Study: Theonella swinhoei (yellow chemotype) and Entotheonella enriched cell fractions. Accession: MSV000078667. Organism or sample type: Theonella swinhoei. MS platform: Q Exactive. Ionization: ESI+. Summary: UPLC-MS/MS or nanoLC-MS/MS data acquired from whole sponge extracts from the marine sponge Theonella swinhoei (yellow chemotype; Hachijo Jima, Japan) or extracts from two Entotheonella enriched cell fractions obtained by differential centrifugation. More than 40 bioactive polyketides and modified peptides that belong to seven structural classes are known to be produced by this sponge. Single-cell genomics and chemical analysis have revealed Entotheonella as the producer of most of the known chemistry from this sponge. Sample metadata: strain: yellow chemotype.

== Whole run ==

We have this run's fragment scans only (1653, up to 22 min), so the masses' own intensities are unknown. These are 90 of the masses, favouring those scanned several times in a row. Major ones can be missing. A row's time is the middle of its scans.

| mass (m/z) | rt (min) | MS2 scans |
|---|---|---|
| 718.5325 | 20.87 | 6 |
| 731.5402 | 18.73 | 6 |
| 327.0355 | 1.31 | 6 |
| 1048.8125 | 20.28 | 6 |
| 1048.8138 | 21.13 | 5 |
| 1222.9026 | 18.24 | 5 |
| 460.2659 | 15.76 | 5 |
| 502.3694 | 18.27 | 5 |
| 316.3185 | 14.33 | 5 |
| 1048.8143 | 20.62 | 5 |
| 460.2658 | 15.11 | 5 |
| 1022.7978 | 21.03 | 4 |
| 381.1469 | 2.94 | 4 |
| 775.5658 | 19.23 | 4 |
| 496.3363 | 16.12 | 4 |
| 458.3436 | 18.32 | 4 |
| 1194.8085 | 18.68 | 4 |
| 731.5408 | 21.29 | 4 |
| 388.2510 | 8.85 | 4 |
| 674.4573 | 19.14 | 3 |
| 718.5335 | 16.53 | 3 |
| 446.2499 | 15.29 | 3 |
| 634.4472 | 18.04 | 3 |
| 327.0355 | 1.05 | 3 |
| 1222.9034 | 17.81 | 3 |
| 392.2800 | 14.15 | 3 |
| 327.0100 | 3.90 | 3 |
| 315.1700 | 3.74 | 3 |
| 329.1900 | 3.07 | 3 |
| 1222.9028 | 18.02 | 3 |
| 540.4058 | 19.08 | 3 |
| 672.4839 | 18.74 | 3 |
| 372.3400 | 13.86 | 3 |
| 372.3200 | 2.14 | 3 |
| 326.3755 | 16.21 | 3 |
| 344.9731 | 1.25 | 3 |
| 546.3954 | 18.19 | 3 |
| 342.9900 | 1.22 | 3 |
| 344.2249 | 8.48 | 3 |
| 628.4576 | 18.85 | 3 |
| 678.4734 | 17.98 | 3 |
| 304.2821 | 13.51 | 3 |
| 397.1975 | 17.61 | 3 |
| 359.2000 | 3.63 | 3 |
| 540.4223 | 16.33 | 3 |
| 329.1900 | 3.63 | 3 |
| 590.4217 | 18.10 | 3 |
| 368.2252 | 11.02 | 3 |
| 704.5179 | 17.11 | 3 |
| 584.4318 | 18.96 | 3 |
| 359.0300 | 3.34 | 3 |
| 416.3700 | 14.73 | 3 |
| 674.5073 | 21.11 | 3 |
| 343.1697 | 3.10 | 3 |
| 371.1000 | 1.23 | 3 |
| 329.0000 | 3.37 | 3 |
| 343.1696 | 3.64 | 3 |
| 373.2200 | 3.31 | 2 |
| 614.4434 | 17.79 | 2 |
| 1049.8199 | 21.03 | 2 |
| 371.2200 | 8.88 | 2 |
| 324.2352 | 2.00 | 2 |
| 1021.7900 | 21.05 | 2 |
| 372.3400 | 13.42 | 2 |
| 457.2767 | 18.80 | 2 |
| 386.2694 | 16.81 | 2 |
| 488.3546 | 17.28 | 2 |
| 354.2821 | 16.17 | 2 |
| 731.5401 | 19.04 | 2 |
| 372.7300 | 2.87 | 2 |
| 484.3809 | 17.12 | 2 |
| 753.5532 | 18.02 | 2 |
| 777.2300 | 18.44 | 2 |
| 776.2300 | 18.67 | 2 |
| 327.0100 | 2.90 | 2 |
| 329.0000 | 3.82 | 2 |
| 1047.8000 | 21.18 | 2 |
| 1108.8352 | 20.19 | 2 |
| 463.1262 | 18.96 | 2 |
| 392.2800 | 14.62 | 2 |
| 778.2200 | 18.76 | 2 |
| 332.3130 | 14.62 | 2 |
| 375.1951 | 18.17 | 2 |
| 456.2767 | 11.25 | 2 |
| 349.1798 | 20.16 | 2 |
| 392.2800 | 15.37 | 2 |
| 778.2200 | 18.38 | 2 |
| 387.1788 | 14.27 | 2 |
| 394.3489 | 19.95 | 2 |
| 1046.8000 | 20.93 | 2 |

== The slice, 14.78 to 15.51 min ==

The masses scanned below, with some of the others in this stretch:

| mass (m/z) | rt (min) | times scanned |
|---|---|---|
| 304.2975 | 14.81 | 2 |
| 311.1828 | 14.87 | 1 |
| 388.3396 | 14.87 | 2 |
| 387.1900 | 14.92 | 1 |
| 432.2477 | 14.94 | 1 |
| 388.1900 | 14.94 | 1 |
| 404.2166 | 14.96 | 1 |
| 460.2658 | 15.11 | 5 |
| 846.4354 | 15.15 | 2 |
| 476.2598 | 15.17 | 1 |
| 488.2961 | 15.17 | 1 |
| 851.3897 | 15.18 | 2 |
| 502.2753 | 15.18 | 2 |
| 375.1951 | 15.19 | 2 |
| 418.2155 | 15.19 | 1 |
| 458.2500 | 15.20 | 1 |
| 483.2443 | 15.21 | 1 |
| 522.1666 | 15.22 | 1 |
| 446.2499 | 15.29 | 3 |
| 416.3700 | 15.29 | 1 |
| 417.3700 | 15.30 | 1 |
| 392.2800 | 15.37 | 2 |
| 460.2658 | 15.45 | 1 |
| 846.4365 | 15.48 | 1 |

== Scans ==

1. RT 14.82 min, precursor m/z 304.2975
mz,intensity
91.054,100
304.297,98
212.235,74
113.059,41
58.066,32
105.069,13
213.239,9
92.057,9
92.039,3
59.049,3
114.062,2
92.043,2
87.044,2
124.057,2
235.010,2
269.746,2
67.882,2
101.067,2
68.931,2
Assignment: Benzododecinium, CCCCCCCCCCCC[N+](C)(C)Cc1ccccc1 or a close isomer (C21H38N, [M]+). Estimated probability 0.96. Class: Benzene and substituted derivatives.
Fragment ions: 304.297 precursor | 212.235 C14H30N+ (C7H8 lost) | 105.069 C8H9+ | 91.054 C7H7+ | 58.066 C3H8N+

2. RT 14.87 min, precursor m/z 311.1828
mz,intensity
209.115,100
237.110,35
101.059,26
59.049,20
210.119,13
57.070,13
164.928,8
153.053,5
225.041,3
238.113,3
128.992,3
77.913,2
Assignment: Ion formula probably C17H27O5+. This spectrum alone may not be enough to confirm it. Estimated probability 0.63.
Fragment ions: 237.110 C13H17O4+ (C4H10O lost) | 209.115 C12H17O3+ | 153.053 C8H9O3+ | 101.059 C5H9O2+ | 59.049 C3H7O+ | 57.070 C4H9+

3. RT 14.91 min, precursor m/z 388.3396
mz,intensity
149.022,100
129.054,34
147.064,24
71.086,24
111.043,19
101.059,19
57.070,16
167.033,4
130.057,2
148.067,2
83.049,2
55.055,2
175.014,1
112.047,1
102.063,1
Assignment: The ion is C22H46NO4+. Estimated probability 0.92. Class: Fatty Acyls.
Fragment ions: 147.064 C6H11O4+ | 129.054 C6H9O3+ | 111.043 C6H7O2+ | 101.059 C5H9O2+ | 71.086 C5H11+ | 57.070 C4H9+

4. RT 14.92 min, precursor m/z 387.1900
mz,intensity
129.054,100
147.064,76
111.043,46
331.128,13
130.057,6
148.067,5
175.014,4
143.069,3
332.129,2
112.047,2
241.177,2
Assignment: Ion formula probably C21H27N2O5+. This scan alone may not settle the call. Estimated probability 0.66.
Fragment ions: 331.128 C17H19N2O5+ (C4H8 lost) | 147.064 C6H11O4+ | 129.054 C6H9O3+ | 111.043 C6H7O2+

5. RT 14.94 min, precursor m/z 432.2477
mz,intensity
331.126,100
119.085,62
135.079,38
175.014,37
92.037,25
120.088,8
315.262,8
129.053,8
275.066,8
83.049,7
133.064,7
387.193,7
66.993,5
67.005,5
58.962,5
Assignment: Small ions: 119.085 C9H11+, 83.049 C5H7O+. No formula scored well. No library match.

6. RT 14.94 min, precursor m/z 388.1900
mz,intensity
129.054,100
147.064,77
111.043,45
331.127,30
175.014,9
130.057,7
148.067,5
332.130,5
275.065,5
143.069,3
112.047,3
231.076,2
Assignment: Small ions: 129.054 C6H9O3+, 111.043 C6H7O2+. No formula scored well. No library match.

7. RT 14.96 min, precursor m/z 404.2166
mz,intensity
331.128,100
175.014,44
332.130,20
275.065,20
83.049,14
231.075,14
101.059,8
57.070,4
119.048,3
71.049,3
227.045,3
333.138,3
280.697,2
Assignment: Likely metal adduct ion. Estimated probability 0.57.

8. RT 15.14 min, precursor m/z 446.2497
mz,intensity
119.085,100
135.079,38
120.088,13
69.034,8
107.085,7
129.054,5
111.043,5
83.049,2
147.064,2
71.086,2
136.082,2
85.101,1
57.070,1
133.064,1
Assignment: Ion C25H36NO6+, likely [M+NH4]+ of C25H32O6; structure open. Estimated probability 0.89.
Fragment ions: 135.079 C9H11O+ | 129.054 C6H9O3+ | 119.085 C9H11+ | 111.043 C6H7O2+ | 107.085 C8H11+ | 69.034 C4H5O+
Structure candidates for C25H32O6 [M+NH4]+, most likely first: Cc1ccc(C2OC(C(O)CO)C3OC(c4ccc(C)c(C)c4)OC(C)C3O2)cc1C: 13% | Cc1ccc(C2OC3COC(c4ccc(C(C)C)cc4)OC3C(C(O)CO)O2)cc1C: 9% | Cc1ccc(C2OCC3OC(c4ccc(C(C)C)cc4)OC(C(O)CO)C3O2)cc1C: 5% | not listed: 73%

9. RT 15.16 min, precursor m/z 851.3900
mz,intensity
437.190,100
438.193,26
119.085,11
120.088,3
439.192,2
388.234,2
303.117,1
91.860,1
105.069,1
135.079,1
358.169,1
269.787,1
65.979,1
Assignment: Ion formula probably C48H60NaO12+. Estimated probability 0.73.
Fragment ions: 437.190 C24H30NaO6+ | 119.085 C9H11+

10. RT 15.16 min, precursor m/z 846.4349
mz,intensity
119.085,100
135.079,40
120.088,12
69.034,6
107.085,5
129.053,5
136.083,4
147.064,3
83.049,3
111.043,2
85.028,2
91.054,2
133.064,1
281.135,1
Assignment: Ion formula probably C48H64NO12+. This ion alone may not settle the call. Estimated probability 0.71.
Fragment ions: 135.079 C9H11O+ | 129.053 C6H9O3+ | 119.085 C9H11+ | 107.085 C8H11+ | 69.034 C4H5O+

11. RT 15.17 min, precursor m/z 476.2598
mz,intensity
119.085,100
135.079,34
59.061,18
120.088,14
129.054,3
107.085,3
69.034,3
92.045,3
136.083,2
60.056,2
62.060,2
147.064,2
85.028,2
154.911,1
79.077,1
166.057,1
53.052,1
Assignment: Small ions: 119.085 C9H11+, 59.061 C2H7N2+. No formula scored well. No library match.

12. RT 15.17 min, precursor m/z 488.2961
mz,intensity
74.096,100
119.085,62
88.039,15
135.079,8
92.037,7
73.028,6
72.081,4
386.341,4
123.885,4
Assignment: Formula candidates: C28H42NO6+ 0.72. Assuming C28H42NO6+: assigned ions: 135.079 C9H11O+, 119.085 C9H11+, 88.039 C3H6NO2+, 74.096 C4H12N+, 73.028 C3H5O2+, 72.081 C4H10N+. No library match.

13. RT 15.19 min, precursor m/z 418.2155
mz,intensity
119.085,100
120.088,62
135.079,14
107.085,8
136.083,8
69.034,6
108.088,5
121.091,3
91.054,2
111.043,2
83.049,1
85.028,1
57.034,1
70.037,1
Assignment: Small ions: 119.085 C9H11+, 107.085 C8H11+, 69.034 C4H5O+. Formula candidates: C18H32N3O8+ 0.41. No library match.

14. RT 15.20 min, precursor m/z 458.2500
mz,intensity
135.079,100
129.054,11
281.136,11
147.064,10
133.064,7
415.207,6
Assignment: Ion formula probably C26H36NO6+. Estimated probability 0.58.
Fragment ions: 415.207 C24H31O6+ (C2H5N lost) | 281.136 C15H21O5+ | 147.064 C6H11O4+ | 135.079 C9H11O+ | 133.064 C9H9O+ | 129.054 C6H9O3+

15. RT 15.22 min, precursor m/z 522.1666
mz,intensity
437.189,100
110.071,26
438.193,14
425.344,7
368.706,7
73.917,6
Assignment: Small ions: 110.071 C5H8N3+. Commonly read as 110.071 (histidine immonium), though other structures fit. Formula candidates: C22H33N3NaO6S2+ 0.09. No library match.

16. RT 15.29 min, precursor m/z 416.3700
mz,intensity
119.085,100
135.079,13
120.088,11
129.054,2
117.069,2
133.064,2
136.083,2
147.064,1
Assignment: Ion formula probably C24H50NO4+. This spectrum alone may not be enough to confirm it. Estimated probability 0.56.
Fragment ions: 135.079 C9H11O+ | 119.085 C9H11+
Structure candidates for C24H46O4 [M+NH4]+, most likely first: CCCCCCC=CCCCCCCCC(=O)OCCOCCOCCCC (in silico): 12% | not listed: 88%

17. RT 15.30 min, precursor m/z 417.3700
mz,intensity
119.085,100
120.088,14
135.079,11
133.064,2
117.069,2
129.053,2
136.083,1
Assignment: Formula candidates: C28H49O2+ 0.78. Top candidate: [M+H]+ of C28H48O2. Assuming C28H49O2+: peaks explained: 135.079 C9H11O+, 119.085 C9H11+. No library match.

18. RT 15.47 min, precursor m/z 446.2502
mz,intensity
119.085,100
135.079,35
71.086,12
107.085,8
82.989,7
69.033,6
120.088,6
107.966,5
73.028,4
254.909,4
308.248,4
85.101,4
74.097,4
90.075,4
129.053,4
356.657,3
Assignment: Ion C25H36NO6+, likely [M+NH4]+ of C25H32O6; structure open. Estimated probability 0.86.
Fragment ions: 135.079 C9H11O+ | 119.085 C9H11+ | 107.085 C8H11+ | 73.028 C3H5O2+ | 71.086 C5H11+ | 69.033 C4H5O+
Structure candidates for C25H32O6 [M+NH4]+, most likely first: Cc1ccc(C2OC(C(O)CO)C3OC(c4ccc(C)c(C)c4)OC(C)C3O2)cc1C: 13% | Cc1ccc(C2OC3COC(c4ccc(C(C)C)cc4)OC3C(C(O)CO)O2)cc1C: 9% | Cc1ccc(C2OCC3OC(c4ccc(C(C)C)cc4)OC(C(O)CO)C3O2)cc1C: 5% | not listed: 73%

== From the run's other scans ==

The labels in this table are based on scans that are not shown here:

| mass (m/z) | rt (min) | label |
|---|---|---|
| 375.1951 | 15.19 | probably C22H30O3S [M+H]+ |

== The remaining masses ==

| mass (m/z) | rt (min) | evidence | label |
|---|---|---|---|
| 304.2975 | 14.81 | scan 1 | Benzododecinium or an isomer, C21H38N [M]+, usually a lab contaminant |
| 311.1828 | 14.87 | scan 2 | tentatively C17H27O5+ |
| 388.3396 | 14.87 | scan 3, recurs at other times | C22H46NO4+ (perhaps background, or a peak's tail) |
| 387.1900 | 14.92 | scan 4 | tentatively C21H27N2O5+ |
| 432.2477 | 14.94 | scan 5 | no label |
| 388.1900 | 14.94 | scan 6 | no label |
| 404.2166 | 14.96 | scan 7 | probably a metal adduct ion |
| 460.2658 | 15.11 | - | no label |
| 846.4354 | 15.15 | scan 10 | tentatively C48H64NO12+ |
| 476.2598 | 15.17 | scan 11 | no label |
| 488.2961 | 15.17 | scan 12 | no label |
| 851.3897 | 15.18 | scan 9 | tentatively C48H60NaO12+ |
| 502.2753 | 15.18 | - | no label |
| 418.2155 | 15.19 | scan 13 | no label |
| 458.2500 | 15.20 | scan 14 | tentatively C26H36NO6+ |
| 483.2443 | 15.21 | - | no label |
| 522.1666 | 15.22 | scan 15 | no label |
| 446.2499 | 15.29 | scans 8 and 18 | probably C25H32O6 [M+NH4]+ |
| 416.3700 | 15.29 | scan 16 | tentatively C24H50NO4+ |
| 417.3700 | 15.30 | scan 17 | no label |
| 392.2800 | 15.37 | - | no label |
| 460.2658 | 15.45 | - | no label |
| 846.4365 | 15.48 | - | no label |